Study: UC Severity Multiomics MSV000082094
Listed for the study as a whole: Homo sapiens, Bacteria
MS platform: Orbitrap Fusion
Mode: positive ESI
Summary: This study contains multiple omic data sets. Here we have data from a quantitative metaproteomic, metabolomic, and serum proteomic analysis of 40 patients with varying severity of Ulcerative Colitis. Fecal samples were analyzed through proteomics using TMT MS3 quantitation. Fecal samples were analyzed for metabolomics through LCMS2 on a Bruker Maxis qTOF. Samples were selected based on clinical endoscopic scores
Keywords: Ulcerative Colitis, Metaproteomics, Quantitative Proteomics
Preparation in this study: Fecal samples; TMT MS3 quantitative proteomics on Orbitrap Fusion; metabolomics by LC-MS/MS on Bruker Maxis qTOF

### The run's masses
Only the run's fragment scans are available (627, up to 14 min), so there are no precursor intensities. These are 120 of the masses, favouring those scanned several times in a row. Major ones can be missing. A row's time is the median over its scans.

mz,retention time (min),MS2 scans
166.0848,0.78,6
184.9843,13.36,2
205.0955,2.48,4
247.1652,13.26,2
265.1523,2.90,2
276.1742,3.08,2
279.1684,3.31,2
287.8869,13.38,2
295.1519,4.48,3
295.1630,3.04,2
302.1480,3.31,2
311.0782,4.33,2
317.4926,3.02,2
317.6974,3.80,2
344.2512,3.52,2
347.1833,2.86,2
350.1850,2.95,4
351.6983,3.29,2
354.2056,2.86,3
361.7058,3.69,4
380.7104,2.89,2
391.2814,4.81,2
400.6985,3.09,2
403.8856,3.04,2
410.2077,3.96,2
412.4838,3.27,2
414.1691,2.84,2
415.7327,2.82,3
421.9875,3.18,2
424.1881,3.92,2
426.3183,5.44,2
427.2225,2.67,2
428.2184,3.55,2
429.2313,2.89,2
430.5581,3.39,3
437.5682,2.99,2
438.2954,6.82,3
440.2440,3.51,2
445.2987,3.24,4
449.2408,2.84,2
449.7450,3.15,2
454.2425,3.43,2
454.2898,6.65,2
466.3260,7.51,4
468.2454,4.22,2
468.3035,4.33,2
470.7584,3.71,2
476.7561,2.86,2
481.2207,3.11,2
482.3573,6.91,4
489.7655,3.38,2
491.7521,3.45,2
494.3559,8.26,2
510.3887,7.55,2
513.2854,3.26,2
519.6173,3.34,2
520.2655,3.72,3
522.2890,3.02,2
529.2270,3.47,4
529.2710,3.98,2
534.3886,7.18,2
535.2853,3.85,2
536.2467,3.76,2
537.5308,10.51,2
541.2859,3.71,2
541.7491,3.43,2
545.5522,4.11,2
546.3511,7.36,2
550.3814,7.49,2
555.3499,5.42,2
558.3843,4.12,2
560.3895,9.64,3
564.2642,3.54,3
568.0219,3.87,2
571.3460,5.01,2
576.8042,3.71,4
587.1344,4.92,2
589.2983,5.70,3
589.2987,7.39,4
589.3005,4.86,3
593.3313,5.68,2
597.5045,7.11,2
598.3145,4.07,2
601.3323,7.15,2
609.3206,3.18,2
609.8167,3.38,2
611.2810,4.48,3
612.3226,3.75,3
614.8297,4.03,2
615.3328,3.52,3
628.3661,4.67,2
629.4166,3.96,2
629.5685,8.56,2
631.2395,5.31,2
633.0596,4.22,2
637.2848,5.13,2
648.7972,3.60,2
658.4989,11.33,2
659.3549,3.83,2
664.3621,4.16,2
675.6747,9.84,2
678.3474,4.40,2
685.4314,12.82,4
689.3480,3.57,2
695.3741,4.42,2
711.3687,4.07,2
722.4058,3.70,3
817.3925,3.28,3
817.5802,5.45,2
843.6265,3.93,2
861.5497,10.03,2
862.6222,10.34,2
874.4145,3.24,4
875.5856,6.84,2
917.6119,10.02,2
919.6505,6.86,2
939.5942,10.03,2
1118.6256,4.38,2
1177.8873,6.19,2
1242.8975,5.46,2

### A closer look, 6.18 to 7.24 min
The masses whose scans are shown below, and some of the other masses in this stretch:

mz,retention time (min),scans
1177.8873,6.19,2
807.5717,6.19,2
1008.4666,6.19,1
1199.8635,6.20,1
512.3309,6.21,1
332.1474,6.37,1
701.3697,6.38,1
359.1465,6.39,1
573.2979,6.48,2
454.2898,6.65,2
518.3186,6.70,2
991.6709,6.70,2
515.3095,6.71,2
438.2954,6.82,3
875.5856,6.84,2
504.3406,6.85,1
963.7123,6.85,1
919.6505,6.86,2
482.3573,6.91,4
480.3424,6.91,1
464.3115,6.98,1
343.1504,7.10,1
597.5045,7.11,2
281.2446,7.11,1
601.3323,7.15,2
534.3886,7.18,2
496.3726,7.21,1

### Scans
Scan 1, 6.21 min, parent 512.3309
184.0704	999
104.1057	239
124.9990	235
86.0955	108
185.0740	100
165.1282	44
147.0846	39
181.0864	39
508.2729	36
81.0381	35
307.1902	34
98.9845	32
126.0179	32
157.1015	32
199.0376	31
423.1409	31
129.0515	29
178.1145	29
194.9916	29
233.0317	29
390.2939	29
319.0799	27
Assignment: Small ions: 104.1057 C5H14NO+, 86.0955 C5H12N+. Often a marker: 104.1057 (choline); isomers are possible.

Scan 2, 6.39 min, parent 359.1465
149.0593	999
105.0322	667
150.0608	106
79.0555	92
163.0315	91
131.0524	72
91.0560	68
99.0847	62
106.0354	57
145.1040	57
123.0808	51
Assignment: Likely Triethylene glycol dibenzoate, O=C(OCCOCCOCCOC(=O)c1ccccc1)c1ccccc1 (C20H22O6, [M+H]+). This scan alone may not settle the call. Confidence 0.73.
Ranked candidates for C20H22O6 [M+H]+: Triethylene glycol dibenzoate, O=C(OCCOCCOCCOC(=O)c1ccccc1)c1ccccc1 73%; 2-[2-[2-(2-benzoyloxyethoxy)ethoxy]ethyl]benzoic acid, O=C(OCCOCCOCCc1ccccc1C(=O)O)c1ccccc1 3%; not listed 24%

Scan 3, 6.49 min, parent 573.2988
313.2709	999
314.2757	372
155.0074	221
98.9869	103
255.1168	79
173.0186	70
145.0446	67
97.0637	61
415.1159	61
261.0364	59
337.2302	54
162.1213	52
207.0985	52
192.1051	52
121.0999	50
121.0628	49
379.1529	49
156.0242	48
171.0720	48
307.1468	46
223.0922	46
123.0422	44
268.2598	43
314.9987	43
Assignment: A weak lead: LPI 16:0, C25H49O12P, [M+H]+. This scan alone may not settle the call. Confidence 0.68.

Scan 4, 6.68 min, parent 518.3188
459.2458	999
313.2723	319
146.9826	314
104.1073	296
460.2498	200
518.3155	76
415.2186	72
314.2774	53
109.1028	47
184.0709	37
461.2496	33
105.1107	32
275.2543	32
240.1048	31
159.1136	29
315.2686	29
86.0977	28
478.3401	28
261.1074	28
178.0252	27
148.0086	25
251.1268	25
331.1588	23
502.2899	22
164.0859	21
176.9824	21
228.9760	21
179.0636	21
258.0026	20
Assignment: Losses: C3H9N (trimethylamine) to 459.2458. Characteristic ions: 104.1073 choline. C24H50NO7P, [M+Na]+: LPC 16:0 or an isomer (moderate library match).

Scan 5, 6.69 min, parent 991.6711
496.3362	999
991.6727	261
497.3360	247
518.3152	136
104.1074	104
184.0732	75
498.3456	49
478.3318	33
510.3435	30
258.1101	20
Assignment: Comes out with scan 4, and together they fit one molecule, C24H50NO7P, as [M+Na]+ there and [2M+H]+ here. The ion is then C48H101N2O14P2+.

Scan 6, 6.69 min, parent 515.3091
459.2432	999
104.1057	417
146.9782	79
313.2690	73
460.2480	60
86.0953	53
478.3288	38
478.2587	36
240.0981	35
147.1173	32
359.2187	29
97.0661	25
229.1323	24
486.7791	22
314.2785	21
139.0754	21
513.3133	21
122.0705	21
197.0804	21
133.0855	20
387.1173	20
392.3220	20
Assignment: Small ions: 104.1057 C5H14NO+, 86.0953 C5H12N+. Often a marker: 104.1057 (choline); isomers are possible.

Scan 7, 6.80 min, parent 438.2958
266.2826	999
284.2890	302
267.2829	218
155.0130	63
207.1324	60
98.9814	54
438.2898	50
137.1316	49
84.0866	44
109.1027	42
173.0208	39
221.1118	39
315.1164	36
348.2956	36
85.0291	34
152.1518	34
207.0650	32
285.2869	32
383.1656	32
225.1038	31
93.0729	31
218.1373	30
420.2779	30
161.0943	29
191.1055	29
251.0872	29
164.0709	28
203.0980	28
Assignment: A weak lead: LPE O-16:1, C21H44NO6P, [M+H]+. This scan alone may not settle the call. Confidence 0.52.

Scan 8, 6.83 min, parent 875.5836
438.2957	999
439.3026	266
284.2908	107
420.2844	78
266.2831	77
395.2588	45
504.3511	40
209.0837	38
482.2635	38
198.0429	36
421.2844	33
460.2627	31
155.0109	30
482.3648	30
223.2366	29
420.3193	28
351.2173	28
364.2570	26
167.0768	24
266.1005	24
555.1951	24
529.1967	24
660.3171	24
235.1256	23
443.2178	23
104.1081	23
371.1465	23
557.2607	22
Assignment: Comes out with scan 7, and together they fit one molecule, C21H44NO6P, as [M+H]+ there and [2M+H]+ here. So this ion is probably C42H89N2O12P2+.

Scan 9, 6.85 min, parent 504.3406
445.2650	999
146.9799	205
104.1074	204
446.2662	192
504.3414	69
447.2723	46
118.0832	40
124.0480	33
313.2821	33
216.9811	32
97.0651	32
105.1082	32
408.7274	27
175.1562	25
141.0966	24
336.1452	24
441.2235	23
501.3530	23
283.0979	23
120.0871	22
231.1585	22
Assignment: Fragments: 445.2650 C21H43NaO6P+, 146.9799 C2H5NaO4P+, 104.1074 C5H14NO+. Ion formula probably C24H52NNaO6P+. Confidence 0.62. Class: Glycerophospholipids.

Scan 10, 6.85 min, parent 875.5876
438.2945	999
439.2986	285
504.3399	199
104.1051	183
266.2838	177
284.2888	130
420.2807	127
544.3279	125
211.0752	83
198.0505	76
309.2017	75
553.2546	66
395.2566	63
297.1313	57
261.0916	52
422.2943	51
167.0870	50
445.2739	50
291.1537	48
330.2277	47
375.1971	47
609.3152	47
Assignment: Elutes with scan 7, and together they fit one molecule, C21H44NO6P, as [M+H]+ there and [2M+H]+ here. The ion is then C42H89N2O12P2+.

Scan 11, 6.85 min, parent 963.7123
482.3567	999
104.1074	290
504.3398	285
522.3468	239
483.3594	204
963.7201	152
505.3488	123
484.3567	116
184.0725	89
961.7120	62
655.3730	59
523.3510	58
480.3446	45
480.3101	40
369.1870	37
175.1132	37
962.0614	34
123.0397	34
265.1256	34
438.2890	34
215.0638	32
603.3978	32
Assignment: A weak lead: LPC O-16:0, C24H52NO6P, [2M+H]+. This ion alone may not settle the call. Confidence 0.53.

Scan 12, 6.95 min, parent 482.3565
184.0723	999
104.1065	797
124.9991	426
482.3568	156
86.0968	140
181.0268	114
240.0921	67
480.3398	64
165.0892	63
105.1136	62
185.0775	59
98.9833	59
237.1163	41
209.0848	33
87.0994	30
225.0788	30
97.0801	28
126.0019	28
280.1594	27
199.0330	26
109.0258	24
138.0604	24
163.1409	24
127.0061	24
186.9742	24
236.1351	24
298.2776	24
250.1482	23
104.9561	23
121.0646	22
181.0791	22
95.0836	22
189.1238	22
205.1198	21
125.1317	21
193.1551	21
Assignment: Comes out with scan 11, and the two masses fit one molecule, C24H52NO6P, as [2M+H]+ there and [M+H]+ here. Assigned ions: 184.0723 C5H15NO4P+, 165.0892 C10H13O2+, 124.9991 C2H6O4P+, 104.1065 C5H14NO+, 98.9833 H4O4P+, 86.0968 C5H12N+. Likely the lipid LPC O-16:0 (C24H52NO6P, [M+H]+). Confidence 0.72.

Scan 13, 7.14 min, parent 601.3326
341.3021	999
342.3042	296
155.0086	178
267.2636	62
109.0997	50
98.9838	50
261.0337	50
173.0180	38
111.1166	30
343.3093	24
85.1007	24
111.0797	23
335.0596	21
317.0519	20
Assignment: Fragment formulas: 341.3021 C21H41O3+, 155.0086 C3H8O5P+, 109.0997 C8H13+, 98.9838 H4O4P+. Likely the lipid LPI 18:0 (C27H53O12P, [M+H]+). Confidence 0.75.

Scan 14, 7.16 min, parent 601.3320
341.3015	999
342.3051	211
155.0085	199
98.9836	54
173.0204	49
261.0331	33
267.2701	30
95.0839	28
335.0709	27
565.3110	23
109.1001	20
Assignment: Fragments: 341.3015 C21H41O3+, 173.0204 C3H10O6P+, 155.0085 C3H8O5P+, 98.9836 H4O4P+. Likely the lipid LPI 18:0 (C27H53O12P, [M+H]+). Confidence 0.78.

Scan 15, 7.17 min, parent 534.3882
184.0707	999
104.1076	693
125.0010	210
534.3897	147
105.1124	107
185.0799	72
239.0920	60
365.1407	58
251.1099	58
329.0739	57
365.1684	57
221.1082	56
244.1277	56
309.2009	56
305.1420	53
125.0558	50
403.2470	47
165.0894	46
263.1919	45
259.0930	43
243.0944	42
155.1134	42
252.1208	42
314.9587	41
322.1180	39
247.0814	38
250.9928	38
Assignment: Peaks explained: 244.1277 C8H23NO5P+, 104.1076 C5H14NO+. The ion is C28H57NO6P+. Much of the strong signal is not assigned to this ion.

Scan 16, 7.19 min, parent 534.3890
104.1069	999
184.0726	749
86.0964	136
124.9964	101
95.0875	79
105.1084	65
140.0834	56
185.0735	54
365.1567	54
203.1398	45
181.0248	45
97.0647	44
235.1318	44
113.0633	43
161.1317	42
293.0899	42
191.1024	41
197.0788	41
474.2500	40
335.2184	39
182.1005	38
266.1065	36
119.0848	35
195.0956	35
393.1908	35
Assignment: Peaks explained: 184.0726 C5H15NO4P+, 181.0248 C5H10O5P+, 104.1069 C5H14NO+, 86.0964 C5H12N+. Likely formula C28H56NO6P ([M+H]+, ion C28H57NO6P+). Confidence 0.92. Class: Glycerophospholipids.

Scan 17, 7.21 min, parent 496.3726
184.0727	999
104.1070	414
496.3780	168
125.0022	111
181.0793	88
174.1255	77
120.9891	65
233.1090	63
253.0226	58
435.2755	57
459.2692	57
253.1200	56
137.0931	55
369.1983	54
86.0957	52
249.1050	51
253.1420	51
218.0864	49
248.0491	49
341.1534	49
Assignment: Fragment formulas: 184.0727 C5H15NO4P+, 174.1255 C12H16N+, 104.1070 C5H14NO+, 86.0957 C5H12N+. Likely formula C25H54NO6P ([M+H]+, ion C25H55NO6P+). Confidence 0.93.

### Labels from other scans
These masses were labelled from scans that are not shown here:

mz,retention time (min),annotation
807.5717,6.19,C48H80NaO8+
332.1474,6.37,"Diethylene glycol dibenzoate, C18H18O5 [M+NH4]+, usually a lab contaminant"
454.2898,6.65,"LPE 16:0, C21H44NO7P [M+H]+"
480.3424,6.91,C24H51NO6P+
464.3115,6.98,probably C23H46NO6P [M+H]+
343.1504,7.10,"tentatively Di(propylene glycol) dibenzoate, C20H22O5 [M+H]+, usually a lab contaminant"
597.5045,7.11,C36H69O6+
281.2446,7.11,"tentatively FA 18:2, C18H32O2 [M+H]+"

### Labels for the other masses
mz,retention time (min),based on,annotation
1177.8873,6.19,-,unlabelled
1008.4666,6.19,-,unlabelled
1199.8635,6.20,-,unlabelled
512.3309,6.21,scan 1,unlabelled
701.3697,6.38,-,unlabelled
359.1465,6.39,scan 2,"likely Triethylene glycol dibenzoate, C20H22O6 [M+H]+, usually a lab contaminant"
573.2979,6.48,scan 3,"tentatively LPI 16:0, C25H49O12P [M+H]+"
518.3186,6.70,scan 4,"tentatively LPC 16:0 or an isomer, C24H50NO7P [M+Na]+"
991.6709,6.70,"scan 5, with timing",probably [2M+H]+ of the molecule that gives 518.3186 (tentatively LPC 16:0 or an isomer)
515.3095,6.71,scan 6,unlabelled
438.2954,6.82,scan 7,"tentatively LPE O-16:1, C21H44NO6P [M+H]+"
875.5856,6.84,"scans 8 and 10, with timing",probably [2M+H]+ of the molecule that gives 438.2954 (tentatively LPE O-16:1)
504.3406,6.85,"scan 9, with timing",probably [M+Na]+ of the molecule that gives 482.3573 (likely LPC O-16:0)
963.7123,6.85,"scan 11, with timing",probably [2M+H]+ of the molecule that gives 482.3573 (likely LPC O-16:0)
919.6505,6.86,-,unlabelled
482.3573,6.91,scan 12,"likely LPC O-16:0, C24H52NO6P [M+H]+"
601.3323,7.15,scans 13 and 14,"likely LPI 18:0, C27H53O12P [M+H]+"
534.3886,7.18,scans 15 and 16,probably C28H56NO6P [M+H]+
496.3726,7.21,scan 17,probably C25H54NO6P [M+H]+

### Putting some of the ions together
- At 6.70 min, 2 masses probably come from one molecule, tentatively LPC 16:0 or an isomer (C24H50NO7P): 518.3186 [M+Na]+ and 991.6709 [2M+H]+.
- At 6.82 min, 2 masses probably come from one molecule, tentatively LPE O-16:1 (C21H44NO6P): 438.2954 [M+H]+ and 875.5856 [2M+H]+.
- At 6.91 min, 3 masses probably come from one molecule, likely LPC O-16:0 (C24H52NO6P): 482.3573 [M+H]+, 504.3406 [M+Na]+ and 963.7123 [2M+H]+.